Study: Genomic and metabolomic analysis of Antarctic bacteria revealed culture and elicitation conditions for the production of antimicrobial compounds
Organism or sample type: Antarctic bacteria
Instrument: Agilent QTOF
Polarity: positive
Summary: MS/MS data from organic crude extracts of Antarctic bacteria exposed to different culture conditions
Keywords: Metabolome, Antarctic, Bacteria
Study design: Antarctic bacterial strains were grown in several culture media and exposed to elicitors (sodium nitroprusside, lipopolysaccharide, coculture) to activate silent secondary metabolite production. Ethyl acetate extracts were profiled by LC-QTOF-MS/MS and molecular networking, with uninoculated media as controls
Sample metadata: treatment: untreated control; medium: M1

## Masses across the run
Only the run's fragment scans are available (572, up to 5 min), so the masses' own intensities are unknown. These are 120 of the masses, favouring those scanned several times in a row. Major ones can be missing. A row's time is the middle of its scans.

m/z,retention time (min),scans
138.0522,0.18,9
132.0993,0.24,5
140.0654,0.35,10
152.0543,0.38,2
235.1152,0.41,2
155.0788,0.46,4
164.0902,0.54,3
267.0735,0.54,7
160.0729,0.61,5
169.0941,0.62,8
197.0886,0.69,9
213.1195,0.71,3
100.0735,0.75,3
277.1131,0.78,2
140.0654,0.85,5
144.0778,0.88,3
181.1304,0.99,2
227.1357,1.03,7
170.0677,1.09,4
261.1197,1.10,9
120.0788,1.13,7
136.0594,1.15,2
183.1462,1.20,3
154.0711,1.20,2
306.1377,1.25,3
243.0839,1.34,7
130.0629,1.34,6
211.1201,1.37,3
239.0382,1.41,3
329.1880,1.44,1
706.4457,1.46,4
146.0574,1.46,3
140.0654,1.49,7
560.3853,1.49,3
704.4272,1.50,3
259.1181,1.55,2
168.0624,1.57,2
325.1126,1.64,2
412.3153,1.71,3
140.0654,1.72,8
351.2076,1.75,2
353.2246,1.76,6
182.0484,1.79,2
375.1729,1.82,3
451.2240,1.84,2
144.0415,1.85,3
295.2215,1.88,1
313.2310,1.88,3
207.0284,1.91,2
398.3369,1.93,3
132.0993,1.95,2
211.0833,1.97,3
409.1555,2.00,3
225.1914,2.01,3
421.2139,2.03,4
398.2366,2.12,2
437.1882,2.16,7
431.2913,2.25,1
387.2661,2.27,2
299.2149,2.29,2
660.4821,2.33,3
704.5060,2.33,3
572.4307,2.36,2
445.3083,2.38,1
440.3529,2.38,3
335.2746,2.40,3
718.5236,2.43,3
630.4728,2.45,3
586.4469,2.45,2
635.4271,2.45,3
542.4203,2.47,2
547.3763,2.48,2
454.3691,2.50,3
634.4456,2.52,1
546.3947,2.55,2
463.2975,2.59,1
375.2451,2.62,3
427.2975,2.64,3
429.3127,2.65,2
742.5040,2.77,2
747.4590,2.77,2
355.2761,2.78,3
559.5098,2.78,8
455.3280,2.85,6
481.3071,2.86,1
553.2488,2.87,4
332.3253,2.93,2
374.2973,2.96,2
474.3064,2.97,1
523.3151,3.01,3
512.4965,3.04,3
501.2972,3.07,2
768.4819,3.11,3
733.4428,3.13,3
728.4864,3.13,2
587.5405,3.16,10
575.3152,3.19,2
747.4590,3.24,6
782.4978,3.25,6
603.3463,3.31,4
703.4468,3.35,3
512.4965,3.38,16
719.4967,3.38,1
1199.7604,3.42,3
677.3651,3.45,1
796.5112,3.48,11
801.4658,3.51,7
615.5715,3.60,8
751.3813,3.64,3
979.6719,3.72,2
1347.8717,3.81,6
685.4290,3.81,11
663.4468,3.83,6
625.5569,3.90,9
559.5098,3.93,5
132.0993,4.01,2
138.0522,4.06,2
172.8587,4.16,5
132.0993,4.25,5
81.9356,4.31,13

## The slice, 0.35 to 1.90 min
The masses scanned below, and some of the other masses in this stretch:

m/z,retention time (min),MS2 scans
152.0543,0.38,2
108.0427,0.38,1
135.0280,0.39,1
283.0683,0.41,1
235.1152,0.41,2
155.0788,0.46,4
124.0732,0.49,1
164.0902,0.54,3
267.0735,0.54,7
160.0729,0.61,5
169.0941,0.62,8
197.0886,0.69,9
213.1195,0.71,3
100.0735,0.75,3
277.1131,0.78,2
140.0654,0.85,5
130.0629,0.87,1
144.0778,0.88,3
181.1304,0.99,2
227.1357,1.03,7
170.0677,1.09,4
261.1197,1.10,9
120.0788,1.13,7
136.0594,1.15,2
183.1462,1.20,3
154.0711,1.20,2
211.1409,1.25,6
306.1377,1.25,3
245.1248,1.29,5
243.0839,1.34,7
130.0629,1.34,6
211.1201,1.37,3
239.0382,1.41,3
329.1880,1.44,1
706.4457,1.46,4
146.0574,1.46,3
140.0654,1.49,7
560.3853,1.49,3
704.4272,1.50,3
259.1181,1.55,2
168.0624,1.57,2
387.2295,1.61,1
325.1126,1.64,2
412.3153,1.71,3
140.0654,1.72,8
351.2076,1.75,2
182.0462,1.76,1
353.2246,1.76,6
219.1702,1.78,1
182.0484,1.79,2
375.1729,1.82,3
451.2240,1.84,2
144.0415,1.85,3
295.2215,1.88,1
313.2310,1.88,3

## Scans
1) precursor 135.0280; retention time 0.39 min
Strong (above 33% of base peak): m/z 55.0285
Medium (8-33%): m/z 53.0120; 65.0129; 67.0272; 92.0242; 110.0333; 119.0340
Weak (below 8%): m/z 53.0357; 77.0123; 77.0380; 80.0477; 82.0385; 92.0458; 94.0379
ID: Fragments with one fitting formula: 82.0385 C3H4N3+, 55.0285 C2H3N2+, 53.0120 C2HN2+.

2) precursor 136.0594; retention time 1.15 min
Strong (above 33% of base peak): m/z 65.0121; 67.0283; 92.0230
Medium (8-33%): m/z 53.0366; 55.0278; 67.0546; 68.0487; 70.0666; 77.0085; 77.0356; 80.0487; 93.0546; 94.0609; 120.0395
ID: Precursor loses HNCO to 93.0546. Fragments with one fitting formula: 67.0546 C5H7+, 67.0283 C3H3N2+, 55.0278 C2H3N2+.

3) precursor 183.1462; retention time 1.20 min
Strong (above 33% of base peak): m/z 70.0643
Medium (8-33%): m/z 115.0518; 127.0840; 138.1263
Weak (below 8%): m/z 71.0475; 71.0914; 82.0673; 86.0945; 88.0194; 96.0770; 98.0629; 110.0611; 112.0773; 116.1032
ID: Precursor loses C4H8 to 127.0840.

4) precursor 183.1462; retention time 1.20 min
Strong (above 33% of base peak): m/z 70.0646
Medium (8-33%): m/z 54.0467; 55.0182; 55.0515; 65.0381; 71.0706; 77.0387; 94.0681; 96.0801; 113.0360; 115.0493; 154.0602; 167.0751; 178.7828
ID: Unassigned.

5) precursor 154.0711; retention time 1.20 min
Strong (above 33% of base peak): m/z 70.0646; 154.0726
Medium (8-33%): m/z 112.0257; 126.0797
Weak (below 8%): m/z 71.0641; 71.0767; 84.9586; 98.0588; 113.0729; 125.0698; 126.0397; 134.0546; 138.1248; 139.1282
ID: No confident match or formula.

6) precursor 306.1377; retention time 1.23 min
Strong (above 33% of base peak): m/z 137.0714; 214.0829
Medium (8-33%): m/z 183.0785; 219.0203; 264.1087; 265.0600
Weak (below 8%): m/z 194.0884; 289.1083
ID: No confident match or formula.

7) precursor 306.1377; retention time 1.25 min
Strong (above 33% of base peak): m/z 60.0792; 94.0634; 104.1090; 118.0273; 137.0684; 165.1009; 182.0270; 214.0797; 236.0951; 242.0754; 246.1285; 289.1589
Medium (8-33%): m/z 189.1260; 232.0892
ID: Fragments with one fitting formula: 60.0792 C3H10N+.

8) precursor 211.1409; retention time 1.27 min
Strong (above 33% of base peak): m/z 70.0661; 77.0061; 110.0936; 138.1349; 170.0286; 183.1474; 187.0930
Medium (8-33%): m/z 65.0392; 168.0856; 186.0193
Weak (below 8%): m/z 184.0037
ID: Precursor loses CO to 183.1474. Fragments with one fitting formula: 70.0661 C4H8N+. Commonly read as 70.0661 (proline immonium), though other structures fit.

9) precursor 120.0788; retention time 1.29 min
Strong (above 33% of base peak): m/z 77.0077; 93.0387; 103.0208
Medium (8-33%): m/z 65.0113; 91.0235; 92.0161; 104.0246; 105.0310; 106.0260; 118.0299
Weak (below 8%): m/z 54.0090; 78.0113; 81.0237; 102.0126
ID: Best ion formula, uncertain: C6H11NNa+. This ion alone may not settle the call.

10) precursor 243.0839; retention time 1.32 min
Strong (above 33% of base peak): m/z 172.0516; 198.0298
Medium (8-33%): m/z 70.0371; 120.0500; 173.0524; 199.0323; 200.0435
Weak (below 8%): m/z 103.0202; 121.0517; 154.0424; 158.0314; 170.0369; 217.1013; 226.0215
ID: Best ion formula, uncertain: C12H11N4O2+. (p = 0.51)

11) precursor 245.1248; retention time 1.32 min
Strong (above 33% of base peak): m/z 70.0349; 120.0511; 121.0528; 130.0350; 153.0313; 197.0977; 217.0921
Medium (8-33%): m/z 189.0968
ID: Precursor loses C2H4 to 217.0921. Composition C14H17N2O2+; not identified further. A better scan would help confirm this.

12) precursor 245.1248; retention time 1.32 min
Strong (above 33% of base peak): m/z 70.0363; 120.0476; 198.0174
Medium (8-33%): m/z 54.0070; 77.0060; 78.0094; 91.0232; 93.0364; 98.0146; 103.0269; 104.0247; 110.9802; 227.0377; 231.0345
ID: Best ion formula, uncertain: C14H17N2O2+. A better scan would help confirm this. Much of the strong signal is not assigned to this ion.

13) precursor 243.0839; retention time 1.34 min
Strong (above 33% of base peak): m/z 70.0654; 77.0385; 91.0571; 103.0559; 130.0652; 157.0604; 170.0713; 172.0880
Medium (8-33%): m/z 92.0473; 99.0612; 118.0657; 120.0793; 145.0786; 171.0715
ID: Fragment formulas: 172.0880 C10H10N3+, 130.0652 C9H8N+, 77.0385 C6H5+. [M+H]+ of C12H10N4O2, probably lumichrome, Cc1cc2nc3[nH]c(=O)[nH]c(=O)c3nc2cc1C. (p = 0.75).
Candidates for C12H10N4O2 [M+H]+, with the chance of each: lumichrome, Cc1cc2nc3[nH]c(=O)[nH]c(=O)c3nc2cc1C 75% | 6,9-dimethyl-1H-benzo[g]pteridine-2,4-dione, Cc1ccc(C)c2nc3c(=O)[nH]c(=O)[nH]c3nc12 5% | not listed 20%

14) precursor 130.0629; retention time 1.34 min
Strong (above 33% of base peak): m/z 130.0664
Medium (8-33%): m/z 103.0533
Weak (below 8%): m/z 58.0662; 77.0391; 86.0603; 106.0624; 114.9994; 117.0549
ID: Precursor loses HCN to 103.0533. Fragments with one fitting formula: 86.0603 C4H8NO+, 77.0391 C6H5+, 58.0662 C3H8N+.

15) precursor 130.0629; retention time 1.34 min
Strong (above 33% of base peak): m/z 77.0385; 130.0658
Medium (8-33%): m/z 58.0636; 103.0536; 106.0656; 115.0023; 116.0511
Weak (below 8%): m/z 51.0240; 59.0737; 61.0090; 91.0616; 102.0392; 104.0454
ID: Fragments with one fitting formula: 106.0656 C7H8N+, 77.0385 C6H5+, 51.0240 C4H3+.

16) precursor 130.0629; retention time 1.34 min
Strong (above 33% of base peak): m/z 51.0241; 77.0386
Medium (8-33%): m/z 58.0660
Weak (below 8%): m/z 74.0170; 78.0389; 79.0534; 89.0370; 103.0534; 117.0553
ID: Fragments with one fitting formula: 77.0386 C6H5+, 58.0660 C3H8N+, 51.0241 C4H3+.

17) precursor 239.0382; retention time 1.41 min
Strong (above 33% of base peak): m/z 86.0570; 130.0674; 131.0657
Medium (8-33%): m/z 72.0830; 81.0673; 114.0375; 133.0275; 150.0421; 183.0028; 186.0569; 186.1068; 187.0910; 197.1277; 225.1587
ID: No annotation.

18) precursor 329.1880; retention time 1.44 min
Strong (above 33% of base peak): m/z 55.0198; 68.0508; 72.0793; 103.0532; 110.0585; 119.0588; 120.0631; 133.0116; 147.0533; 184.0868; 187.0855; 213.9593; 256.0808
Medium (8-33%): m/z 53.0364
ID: Fragments with one fitting formula: 72.0793 C4H10N+, 68.0508 C4H6N+.

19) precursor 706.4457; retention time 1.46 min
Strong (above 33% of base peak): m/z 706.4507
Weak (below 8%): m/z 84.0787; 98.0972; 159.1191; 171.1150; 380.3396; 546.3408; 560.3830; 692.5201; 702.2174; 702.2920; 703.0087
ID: Best ion formula, uncertain: C39H64NO10+. A better scan would help confirm this.

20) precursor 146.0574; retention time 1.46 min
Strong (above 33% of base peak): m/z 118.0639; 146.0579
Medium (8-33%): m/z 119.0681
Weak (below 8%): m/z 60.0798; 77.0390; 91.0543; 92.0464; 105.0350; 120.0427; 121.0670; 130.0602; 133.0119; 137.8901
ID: Precursor loses CO to 118.0639. Likely formula C7H9NO ([M+Na]+, ion C7H9NNaO+). A better scan would help confirm this. (p = 0.74)

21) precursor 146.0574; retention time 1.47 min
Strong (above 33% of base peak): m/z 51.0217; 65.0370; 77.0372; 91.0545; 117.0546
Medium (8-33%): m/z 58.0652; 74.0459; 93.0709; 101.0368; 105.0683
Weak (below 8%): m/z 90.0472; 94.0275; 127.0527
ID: Precursor loses CH3NO to 101.0368. Best ion formula, uncertain: C7H9NNaO+. A better scan would help confirm this. (p = 0.82)

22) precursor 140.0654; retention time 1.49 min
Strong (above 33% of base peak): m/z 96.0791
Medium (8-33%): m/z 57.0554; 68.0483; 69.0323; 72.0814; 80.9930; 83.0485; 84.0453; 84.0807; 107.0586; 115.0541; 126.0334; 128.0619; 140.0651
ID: Precursor loses C3H9N to 80.9930.

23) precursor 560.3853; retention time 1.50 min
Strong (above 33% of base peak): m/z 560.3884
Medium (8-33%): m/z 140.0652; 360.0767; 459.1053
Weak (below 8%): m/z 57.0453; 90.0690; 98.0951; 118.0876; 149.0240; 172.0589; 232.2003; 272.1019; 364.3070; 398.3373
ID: Precursor loses C6H10O5 to 398.3373. Fragments with one fitting formula: 98.0951 C6H12N+, 57.0453 C2H5N2+.

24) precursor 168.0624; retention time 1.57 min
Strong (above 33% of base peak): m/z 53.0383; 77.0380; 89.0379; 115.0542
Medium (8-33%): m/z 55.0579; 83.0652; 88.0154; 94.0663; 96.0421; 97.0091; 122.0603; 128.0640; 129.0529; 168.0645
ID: Best ion formula, uncertain: C6H11NNaO3+. A better scan would help confirm this. Much of the strong signal is not assigned to this ion.

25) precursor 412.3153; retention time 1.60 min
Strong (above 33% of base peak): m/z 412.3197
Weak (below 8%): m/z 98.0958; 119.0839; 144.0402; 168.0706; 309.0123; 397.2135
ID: Composition C27H42NO2+; not identified further. A better scan would help confirm this.

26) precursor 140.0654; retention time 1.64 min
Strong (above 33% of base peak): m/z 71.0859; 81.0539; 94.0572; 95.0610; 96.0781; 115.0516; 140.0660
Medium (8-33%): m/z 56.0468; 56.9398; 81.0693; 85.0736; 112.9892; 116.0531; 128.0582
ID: No confident match or formula.

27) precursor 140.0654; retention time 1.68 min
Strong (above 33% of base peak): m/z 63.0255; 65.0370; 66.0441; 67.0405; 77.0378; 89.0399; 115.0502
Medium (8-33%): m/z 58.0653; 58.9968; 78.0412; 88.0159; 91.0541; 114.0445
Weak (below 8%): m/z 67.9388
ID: No annotation.

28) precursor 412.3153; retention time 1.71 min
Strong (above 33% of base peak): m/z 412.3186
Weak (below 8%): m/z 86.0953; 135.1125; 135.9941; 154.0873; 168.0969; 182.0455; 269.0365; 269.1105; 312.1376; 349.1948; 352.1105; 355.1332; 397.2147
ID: Best ion formula, uncertain: C27H42NO2+. A better scan would help confirm this.

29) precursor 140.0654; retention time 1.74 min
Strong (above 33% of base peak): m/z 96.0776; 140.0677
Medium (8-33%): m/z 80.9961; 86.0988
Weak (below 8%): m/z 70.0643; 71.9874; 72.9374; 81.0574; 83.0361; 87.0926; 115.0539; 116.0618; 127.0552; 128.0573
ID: No annotation.

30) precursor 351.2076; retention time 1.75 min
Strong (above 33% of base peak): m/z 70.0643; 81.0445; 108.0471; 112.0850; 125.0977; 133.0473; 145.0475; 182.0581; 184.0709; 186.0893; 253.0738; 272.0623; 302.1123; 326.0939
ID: Fragments with one fitting formula: 70.0643 C4H8N+. Commonly read as 70.0643 (proline immonium), though other structures fit.

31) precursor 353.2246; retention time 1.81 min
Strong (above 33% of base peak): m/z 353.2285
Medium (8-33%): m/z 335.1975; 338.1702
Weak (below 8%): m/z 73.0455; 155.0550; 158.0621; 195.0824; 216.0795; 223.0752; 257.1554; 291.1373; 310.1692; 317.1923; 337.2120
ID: Best ion formula, uncertain: C18H34NaO5+. A better scan would help confirm this.

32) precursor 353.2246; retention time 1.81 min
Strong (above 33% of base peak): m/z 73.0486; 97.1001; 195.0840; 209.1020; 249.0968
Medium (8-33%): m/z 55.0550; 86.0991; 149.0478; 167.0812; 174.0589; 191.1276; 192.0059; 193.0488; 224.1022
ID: Best ion formula, uncertain: C18H34NaO5+. A better scan would help confirm this.

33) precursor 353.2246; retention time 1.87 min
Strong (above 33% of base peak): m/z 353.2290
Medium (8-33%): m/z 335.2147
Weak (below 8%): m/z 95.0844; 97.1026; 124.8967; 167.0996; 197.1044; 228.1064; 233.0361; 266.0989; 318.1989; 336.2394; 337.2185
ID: Precursor loses H2O to 335.2147. Best ion formula, uncertain: C18H34NaO5+. A better scan would help confirm this.

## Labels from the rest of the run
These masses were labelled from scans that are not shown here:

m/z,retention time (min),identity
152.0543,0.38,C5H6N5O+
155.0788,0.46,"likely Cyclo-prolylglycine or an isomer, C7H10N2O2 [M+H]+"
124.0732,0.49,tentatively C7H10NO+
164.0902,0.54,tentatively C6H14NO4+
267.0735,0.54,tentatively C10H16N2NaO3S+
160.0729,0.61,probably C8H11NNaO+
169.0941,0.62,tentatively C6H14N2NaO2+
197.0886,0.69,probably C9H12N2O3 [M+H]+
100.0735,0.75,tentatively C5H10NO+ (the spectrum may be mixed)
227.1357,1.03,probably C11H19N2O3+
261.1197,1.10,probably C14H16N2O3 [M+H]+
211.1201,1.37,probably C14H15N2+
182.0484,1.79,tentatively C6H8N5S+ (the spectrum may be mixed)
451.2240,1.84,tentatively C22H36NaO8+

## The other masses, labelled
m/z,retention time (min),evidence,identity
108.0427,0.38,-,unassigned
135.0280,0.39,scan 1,unassigned
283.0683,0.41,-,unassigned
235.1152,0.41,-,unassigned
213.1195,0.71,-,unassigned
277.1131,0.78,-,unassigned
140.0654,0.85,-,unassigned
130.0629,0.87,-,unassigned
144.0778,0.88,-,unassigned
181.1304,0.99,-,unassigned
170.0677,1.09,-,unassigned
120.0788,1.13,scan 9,tentatively C6H11NNa+
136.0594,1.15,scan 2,unassigned
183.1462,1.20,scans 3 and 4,unassigned
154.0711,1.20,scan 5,unassigned
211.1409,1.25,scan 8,unassigned
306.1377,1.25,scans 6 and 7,unassigned
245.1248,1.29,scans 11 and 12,probably C14H17N2O2+
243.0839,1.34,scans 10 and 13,"likely lumichrome, C12H10N4O2 [M+H]+"
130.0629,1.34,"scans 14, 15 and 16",unassigned
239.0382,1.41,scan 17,unassigned
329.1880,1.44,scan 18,unassigned
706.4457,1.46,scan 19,tentatively C39H64NO10+
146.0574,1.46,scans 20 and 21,probably C7H9NO [M+Na]+
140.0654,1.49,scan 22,unassigned
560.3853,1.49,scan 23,unassigned
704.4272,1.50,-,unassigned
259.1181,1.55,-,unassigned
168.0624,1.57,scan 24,tentatively C6H11NNaO3+ (the spectrum may be mixed)
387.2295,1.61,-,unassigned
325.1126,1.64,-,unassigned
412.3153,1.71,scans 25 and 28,probably C27H42NO2+
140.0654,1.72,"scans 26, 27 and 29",unassigned
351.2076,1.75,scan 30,unassigned
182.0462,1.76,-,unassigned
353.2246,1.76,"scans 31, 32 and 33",tentatively C18H34NaO5+
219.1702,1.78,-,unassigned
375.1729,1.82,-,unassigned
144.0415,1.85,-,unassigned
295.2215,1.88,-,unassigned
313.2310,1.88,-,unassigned